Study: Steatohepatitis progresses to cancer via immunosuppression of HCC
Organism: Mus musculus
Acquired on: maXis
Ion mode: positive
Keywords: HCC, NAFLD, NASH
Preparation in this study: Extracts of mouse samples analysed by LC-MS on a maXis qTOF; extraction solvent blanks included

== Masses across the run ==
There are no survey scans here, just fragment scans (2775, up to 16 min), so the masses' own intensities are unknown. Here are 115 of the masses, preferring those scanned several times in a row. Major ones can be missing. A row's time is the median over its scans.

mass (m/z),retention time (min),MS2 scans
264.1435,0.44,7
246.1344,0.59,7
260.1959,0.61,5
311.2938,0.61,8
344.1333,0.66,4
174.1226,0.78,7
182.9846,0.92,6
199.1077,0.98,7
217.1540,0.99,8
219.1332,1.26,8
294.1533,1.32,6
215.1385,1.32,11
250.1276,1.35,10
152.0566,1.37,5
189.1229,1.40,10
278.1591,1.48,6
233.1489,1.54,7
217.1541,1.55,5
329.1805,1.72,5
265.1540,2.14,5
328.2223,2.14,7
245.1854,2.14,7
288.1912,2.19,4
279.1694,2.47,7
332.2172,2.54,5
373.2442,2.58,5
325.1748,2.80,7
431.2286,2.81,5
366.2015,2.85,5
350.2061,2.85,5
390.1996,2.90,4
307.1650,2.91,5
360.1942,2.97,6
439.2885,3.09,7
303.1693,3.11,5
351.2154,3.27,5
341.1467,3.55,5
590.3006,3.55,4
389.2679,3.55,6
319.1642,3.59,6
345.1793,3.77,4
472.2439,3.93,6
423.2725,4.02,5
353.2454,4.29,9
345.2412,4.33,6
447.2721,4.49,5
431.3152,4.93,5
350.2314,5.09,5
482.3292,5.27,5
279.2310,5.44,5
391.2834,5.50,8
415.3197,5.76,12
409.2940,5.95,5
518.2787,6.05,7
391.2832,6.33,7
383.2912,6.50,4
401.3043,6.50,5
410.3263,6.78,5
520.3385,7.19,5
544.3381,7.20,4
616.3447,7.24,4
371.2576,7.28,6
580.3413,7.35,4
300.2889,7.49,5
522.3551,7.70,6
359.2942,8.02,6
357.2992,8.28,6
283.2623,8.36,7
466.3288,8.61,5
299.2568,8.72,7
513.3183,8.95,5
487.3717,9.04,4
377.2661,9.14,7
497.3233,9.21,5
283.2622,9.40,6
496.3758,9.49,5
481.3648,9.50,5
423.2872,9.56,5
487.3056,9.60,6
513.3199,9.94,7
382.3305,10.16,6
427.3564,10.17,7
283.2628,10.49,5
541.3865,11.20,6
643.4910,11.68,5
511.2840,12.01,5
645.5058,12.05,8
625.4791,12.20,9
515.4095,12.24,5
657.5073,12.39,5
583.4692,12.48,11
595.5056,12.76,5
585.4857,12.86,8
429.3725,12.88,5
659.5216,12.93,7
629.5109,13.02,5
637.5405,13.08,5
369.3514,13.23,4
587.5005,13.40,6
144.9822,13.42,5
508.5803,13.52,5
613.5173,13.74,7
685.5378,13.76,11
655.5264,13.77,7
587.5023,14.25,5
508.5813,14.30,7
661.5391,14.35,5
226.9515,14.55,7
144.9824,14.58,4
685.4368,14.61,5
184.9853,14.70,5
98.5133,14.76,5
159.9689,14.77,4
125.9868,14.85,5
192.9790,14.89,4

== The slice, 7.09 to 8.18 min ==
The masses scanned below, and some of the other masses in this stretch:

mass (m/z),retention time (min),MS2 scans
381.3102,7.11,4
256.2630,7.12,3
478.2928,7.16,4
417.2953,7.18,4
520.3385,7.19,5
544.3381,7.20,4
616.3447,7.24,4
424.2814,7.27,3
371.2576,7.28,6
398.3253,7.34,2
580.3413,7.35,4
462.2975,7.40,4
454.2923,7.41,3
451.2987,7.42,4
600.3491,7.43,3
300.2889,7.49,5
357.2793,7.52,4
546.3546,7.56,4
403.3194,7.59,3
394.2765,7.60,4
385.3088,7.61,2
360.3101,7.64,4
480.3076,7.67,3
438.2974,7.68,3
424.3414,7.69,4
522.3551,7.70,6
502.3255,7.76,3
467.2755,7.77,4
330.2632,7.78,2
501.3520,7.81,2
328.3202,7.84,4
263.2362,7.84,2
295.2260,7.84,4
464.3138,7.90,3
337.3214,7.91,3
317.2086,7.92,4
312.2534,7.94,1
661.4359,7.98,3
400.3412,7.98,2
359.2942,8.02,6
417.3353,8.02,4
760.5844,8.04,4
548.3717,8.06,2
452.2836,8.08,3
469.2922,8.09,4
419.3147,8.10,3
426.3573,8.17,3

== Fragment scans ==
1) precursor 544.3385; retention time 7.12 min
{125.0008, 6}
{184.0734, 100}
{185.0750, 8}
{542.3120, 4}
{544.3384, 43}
Tentatively the lipid LPC 20:4 (C28H50NO7P, [M+H]+). This scan alone may not settle the call.
Peak assignments:
- 544.3384 precursor
- 184.0734 C5H15NO4P+
- 125.0008 C2H6O4P+

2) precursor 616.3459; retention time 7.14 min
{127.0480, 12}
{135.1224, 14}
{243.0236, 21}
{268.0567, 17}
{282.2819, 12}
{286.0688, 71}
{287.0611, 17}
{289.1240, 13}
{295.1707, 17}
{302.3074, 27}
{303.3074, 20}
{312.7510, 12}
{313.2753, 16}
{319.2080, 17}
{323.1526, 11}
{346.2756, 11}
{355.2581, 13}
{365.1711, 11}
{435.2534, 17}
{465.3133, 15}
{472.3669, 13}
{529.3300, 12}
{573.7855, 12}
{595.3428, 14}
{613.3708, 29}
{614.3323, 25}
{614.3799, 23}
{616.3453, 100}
Tentative composition C27H55NO12P+. This scan alone may not settle the call.

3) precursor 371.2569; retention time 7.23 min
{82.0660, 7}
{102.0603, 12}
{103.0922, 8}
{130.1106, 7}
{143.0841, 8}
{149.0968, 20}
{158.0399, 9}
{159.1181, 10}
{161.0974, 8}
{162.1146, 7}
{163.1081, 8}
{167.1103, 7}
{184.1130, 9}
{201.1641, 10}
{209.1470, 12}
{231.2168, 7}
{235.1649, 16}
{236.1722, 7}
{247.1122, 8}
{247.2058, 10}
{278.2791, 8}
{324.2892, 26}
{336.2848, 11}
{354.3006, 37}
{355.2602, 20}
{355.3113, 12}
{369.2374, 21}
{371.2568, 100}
Tentative composition C24H35O3+. This scan alone may not settle the call.

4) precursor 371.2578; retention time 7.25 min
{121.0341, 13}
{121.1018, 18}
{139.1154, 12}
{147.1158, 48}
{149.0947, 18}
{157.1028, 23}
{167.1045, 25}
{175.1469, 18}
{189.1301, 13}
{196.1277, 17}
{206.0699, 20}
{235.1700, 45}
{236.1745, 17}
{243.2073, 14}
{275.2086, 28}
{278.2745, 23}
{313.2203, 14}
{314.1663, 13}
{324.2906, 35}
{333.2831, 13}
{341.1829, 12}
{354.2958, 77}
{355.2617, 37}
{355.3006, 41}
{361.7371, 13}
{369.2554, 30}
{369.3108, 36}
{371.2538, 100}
Fragments with one fitting formula: 121.1018 C9H13+.

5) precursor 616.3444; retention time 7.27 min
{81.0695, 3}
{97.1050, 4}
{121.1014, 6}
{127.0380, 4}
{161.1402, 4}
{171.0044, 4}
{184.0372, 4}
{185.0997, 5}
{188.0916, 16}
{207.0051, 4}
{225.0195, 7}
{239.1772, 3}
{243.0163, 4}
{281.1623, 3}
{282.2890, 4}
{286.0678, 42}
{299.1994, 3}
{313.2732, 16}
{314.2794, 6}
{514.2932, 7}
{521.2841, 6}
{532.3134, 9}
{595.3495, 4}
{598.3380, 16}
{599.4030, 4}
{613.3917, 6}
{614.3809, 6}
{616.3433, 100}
Ion C27H55NO12P+, likely [M+H]+ of C27H54NO12P; structure open. This scan alone may not settle the call.
Peak assignments:
- 616.3433 precursor
- 598.3380 C27H53NO11P+ (H2O lost)
- 514.2932 C26H45NO7P+
- 313.2732 C19H37O3+
- 286.0678 C8H17NO8P+
- 239.1772 C11H28O3P+
- 207.0051 C6H8O6P+
- 188.0916 C8H14NO4+
- 184.0372 C4H11NO5P+
- 121.1014 C9H13+
- 81.0695 C6H9+

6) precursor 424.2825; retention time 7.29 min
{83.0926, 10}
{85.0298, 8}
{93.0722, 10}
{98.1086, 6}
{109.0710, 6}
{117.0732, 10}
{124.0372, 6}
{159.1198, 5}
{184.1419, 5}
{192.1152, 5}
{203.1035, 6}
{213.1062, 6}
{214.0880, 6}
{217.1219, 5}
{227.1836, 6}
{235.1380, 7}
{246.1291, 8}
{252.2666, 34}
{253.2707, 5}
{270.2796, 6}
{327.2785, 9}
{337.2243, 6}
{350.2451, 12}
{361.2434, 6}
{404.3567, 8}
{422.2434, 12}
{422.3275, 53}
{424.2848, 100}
Tentative composition C20H43NO6P+. This scan alone may not settle the call.

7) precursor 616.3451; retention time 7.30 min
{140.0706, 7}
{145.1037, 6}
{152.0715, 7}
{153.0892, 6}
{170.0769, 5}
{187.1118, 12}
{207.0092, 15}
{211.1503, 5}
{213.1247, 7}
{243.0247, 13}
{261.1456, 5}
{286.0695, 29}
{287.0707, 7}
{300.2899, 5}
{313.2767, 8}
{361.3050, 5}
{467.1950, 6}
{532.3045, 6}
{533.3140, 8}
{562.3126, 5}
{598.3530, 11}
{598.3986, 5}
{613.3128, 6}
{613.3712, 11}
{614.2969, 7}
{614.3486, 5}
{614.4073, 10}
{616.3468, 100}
The ion is C27H55NO12P+. This scan alone may not settle the call.

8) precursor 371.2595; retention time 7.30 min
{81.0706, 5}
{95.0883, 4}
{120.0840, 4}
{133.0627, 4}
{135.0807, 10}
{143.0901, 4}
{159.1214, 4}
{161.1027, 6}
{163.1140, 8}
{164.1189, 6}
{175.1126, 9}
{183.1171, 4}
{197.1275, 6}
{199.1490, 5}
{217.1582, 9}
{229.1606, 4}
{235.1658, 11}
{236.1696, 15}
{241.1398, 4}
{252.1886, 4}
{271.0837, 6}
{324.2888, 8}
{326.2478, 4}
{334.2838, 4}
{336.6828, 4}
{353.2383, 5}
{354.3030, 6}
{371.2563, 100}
The ion is C24H35O3+. This scan alone may not settle the call.

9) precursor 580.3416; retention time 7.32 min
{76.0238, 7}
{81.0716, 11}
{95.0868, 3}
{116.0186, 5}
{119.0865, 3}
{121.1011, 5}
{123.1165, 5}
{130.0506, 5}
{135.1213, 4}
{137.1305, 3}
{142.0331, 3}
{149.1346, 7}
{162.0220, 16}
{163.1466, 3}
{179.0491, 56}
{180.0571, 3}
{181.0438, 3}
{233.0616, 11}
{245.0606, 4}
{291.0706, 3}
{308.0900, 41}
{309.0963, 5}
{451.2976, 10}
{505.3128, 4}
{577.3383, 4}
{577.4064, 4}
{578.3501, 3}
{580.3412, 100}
[M+H]+ of C30H49N3O6S; a weak lead is CC(C)=CCCC(C)=CCCC(C)=CCCC(C)=CCSCC(NC(=O)CCC(N)C(=O)O)C(=O)NCC(=O)O or something close to it.
Peak assignments:
- 580.3412 precursor
- 505.3128 C28H45N2O4S+ (C2H5NO2 lost)
- 308.0900 C10H18N3O6S+
- 233.0616 C11H11N3OS+•
- 181.0438 C8H9N2OS+
- 162.0220 C5H8NO3S+
- 142.0331 C6H8NOS+
- 130.0506 C5H8NO3+
- 123.1165 C9H15+
- 121.1011 C9H13+
- 119.0865 C9H11+

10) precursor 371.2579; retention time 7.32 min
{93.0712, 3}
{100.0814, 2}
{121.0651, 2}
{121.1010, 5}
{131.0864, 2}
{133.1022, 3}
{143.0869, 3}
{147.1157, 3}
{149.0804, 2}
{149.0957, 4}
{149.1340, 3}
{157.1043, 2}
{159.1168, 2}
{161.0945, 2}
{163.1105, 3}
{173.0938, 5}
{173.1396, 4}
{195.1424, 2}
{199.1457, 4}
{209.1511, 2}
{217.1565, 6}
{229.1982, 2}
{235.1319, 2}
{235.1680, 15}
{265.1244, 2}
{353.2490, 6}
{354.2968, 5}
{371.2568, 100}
The ion is C24H35O3+.

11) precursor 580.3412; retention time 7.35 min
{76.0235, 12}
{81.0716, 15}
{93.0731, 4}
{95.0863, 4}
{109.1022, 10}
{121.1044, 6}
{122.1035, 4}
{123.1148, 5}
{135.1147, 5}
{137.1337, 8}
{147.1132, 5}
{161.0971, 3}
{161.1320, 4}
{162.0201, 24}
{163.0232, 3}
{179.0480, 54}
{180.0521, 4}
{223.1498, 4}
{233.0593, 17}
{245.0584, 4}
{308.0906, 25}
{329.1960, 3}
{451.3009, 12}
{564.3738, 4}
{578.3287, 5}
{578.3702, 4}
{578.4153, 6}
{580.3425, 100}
Tentative composition C30H50N3O6S+. This scan alone may not settle the call.
Chance of each structure for C30H49N3O6S [M+H]+:
- CC(C)=CCCC(C)=CCCC(C)=CCCC(C)=CCNC(CCC(=O)NC(CS)C(=O)NCC(=O)O)C(=O)O (0.24)
- CC(C)=CCCC(C)=CCCC(C)=CCCC(C)=CCSCC(NC(=O)CCC(N)C(=O)O)C(=O)NCC(=O)O (0.17)
- something else (0.59)
Peak assignments:
- 580.3425 precursor
- 451.3009 C25H43N2O3S+
- 329.1960 C17H29O6+
- 245.0584 C9H13N2O4S+
- 161.1320 C12H17+
- 161.0971 C11H13O+
- 147.1132 C6H15N2O2+
- 109.1022 C8H13+
- 95.0863 C7H11+

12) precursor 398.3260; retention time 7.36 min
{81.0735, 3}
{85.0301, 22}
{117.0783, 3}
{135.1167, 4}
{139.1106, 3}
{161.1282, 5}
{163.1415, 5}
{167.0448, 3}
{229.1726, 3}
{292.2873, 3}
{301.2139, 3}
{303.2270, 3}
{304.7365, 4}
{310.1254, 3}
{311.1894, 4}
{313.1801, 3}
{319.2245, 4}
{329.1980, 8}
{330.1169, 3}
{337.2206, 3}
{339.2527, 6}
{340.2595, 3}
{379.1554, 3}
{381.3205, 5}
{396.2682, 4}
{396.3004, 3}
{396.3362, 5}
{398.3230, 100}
Precursor loses C3H9N to 339.2527. Fragments with one fitting formula: 135.1167 C10H15+.

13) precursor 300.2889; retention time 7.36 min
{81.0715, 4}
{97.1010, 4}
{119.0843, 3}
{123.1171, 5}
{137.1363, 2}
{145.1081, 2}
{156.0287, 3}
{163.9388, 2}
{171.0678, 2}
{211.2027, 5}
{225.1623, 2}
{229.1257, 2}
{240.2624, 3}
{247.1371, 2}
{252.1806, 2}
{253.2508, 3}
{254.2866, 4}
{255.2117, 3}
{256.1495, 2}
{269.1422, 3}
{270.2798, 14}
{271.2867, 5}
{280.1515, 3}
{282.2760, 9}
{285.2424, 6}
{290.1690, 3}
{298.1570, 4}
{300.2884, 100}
The ion is C18H38NO2+.

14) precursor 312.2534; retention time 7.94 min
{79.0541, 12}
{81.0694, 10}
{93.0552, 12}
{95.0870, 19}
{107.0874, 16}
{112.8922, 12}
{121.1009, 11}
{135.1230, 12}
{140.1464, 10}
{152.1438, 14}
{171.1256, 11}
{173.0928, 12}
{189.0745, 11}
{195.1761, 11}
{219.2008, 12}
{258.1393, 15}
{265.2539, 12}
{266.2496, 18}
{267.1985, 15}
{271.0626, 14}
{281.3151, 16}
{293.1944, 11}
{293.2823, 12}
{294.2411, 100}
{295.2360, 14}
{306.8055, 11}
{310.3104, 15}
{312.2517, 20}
Tentative composition C18H34NO3+.

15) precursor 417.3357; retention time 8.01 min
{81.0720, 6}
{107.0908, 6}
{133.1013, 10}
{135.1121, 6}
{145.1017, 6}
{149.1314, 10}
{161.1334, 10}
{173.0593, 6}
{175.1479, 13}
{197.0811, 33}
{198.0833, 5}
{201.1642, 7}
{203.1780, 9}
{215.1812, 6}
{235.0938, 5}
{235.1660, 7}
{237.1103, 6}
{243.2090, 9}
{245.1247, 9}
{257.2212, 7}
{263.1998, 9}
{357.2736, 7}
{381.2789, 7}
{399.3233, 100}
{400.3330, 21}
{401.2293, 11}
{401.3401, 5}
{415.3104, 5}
The ion is C27H45O3+.

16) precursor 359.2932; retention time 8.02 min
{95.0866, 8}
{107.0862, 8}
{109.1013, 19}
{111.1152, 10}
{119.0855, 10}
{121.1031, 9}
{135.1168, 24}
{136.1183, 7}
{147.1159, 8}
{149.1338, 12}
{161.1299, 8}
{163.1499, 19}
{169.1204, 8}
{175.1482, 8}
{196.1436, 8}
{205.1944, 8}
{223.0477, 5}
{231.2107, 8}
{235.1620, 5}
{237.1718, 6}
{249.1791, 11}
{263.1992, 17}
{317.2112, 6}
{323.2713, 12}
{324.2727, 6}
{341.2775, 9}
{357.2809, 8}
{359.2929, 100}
The ion is C24H39O2+.

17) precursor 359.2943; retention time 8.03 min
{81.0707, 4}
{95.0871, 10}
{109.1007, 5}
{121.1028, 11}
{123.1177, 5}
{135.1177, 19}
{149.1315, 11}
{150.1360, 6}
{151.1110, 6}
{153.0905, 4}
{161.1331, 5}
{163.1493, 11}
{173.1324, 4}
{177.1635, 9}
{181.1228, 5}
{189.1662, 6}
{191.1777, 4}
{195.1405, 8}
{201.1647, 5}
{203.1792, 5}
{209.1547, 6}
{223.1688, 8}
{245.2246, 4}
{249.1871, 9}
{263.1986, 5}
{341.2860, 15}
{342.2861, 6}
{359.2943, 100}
[M+H-H2O]+ of C24H40O3; best candidate, uncertain: Lithocholic acid, CC(CCC(=O)O)C1CCC2C3CCC4CC(O)CCC4(C)C3CCC12C.

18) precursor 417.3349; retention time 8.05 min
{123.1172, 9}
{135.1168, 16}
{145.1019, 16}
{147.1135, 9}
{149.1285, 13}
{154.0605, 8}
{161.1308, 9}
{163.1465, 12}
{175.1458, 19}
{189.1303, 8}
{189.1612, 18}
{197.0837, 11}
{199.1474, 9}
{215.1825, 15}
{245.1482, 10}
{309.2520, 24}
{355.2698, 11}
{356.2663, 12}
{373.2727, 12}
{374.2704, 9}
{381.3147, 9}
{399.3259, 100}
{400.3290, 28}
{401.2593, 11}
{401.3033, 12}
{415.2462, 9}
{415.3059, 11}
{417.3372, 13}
The ion is C27H45O3+.

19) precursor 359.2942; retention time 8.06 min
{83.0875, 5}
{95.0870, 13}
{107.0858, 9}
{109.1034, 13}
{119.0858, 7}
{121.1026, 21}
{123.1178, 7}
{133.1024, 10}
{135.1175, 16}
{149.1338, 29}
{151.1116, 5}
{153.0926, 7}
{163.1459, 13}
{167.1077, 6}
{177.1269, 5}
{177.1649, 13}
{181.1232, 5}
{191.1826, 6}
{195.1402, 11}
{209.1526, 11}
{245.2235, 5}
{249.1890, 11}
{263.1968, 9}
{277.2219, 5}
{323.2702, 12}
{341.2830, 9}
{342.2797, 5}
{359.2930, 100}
The ion is C24H39O2+.

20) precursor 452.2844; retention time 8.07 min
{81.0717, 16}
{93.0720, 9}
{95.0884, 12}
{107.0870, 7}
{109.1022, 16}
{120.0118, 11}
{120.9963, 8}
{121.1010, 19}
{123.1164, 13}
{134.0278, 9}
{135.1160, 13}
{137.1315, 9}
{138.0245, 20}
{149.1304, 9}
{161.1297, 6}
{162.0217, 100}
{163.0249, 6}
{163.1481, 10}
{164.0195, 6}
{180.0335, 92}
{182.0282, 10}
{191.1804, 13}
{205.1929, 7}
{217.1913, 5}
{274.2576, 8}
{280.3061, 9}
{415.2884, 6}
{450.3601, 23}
[M+H]+ of C25H41NO4S; best candidate, uncertain: CC(=O)NC(CS(=O)CC=C(C)CCC=C(C)CCC=C(C)CCC=C(C)C)C(=O)O.
Chance of each structure for C25H41NO4S [M+H]+:
- CC(=O)NC(CS(=O)CC=C(C)CCC=C(C)CCC=C(C)CCC=C(C)C)C(=O)O (0.53)
- something else (0.47)
Peak assignments:
- 274.2576 C16H36NS+
- 191.1804 C14H23+
- 182.0282 C8H8NO2S+
- 180.0335 C5H10NO4S+
- 163.1481 C12H19+
- 162.0217 C5H8NO3S+
- 135.1160 C10H15+
- 134.0278 C4H8NO2S+
- 123.1164 C9H15+
- 121.1010 C9H13+
- 120.9963 C3H5O3S+
- 120.0118 C3H6NO2S+
- 109.1022 C8H13+

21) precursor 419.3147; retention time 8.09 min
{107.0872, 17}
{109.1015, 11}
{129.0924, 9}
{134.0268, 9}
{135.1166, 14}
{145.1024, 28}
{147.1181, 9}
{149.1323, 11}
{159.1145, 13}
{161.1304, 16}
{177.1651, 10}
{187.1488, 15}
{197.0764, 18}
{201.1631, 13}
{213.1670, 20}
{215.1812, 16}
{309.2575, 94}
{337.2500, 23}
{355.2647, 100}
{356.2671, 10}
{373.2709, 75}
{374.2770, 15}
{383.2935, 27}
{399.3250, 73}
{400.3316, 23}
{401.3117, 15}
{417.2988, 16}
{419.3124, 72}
Precursor loses 2 H2O to 383.2935. Fragments with one fitting formula: 149.1323 C11H17+, 135.1166 C10H15+, 109.1015 C8H13+.

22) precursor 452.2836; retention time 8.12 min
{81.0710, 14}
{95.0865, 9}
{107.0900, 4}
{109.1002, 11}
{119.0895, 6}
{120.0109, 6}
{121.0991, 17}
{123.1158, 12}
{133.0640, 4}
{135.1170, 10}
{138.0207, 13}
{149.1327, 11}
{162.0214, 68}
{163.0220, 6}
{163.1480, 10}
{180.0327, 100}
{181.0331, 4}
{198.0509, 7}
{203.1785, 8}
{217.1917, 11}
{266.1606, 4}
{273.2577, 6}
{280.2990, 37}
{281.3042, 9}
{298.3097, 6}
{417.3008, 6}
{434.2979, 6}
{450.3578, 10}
[M+H]+ of C25H41NO4S; best candidate, uncertain: CC(=O)NC(CS(=O)CC=C(C)CCC=C(C)CCC=C(C)CCC=C(C)C)C(=O)O.
Chance of each structure for C25H41NO4S [M+H]+:
- CC(=O)NC(CS(=O)CC=C(C)CCC=C(C)CCC=C(C)CCC=C(C)C)C(=O)O (0.52)
- something else (0.48)
Peak assignments:
- 280.2990 C19H38N+
- 273.2577 C20H33+
- 203.1785 C15H23+
- 180.0327 C5H10NO4S+
- 163.1480 C12H19+
- 162.0214 C5H8NO3S+
- 149.1327 C11H17+
- 135.1170 C10H15+
- 133.0640 C9H9O+
- 120.0109 C3H6NO2S+
- 119.0895 C6H15S+
- 95.0865 C7H11+

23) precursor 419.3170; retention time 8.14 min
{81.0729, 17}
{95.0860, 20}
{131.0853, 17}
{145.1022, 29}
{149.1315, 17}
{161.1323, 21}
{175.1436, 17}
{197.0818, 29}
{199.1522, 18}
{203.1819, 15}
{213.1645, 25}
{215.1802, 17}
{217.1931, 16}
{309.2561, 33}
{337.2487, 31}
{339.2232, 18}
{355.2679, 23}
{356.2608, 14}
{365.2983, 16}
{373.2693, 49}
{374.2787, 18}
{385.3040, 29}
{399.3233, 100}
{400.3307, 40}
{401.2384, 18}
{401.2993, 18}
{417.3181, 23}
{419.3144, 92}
Tentative composition C26H43O4+. This scan alone may not settle the call. Some main peaks are unassigned, so the spectrum may be mixed.

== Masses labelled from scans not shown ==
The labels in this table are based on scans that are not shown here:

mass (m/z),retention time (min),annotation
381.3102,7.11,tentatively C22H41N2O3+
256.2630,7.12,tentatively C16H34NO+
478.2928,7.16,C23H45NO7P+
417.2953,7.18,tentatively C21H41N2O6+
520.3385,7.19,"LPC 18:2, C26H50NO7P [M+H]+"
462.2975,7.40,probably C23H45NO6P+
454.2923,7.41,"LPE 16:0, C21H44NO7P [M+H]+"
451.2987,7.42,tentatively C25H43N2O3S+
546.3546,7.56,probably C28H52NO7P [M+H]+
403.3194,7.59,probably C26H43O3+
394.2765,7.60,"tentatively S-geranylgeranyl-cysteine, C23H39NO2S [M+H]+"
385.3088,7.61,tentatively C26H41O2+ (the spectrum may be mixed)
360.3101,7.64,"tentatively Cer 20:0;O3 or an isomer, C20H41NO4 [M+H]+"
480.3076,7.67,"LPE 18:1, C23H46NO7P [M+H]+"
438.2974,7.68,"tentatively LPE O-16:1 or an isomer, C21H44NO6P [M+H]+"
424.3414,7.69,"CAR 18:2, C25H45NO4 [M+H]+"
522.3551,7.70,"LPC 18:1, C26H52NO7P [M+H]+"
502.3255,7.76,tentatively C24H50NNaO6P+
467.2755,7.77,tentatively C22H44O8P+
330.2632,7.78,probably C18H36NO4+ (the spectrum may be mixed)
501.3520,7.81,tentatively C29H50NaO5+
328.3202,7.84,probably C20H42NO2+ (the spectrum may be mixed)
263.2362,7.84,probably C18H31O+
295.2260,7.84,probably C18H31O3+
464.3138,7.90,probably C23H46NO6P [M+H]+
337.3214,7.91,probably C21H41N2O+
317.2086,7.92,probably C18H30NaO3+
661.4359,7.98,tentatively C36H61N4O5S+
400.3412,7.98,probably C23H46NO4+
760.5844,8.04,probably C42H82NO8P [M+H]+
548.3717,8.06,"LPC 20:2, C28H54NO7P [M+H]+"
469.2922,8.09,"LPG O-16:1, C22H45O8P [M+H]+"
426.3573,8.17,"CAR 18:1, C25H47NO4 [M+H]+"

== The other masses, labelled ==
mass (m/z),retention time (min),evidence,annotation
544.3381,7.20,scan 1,"tentatively LPC 20:4, C28H50NO7P [M+H]+"
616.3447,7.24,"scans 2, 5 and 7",probably C27H54NO12P [M+H]+
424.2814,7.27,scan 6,tentatively C20H43NO6P+
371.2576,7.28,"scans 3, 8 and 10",tentatively C24H35O3+
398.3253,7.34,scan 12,unassigned
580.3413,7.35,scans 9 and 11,"tentatively CC(C)=CCCC(C)=CCCC(C)=CCCC(C)=CCSCC(NC(=O)CCC(N)C(=O)O)C(=O)NCC(=O)O or an isomer, C30H49N3O6S [M+H]+"
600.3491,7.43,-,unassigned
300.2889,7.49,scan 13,probably C18H38NO2+
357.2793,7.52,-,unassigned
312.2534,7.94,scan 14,tentatively C18H34NO3+
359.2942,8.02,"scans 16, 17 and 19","tentatively Lithocholic acid, C24H40O3 [M+H-H2O]+"
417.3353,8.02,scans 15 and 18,probably C27H45O3+
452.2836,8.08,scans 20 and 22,"tentatively CC(=O)NC(CS(=O)CC=C(C)CCC=C(C)CCC=C(C)CCC=C(C)C)C(=O)O, C25H41NO4S [M+H]+"
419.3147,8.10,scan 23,tentatively C26H43O4+ (the spectrum may be mixed)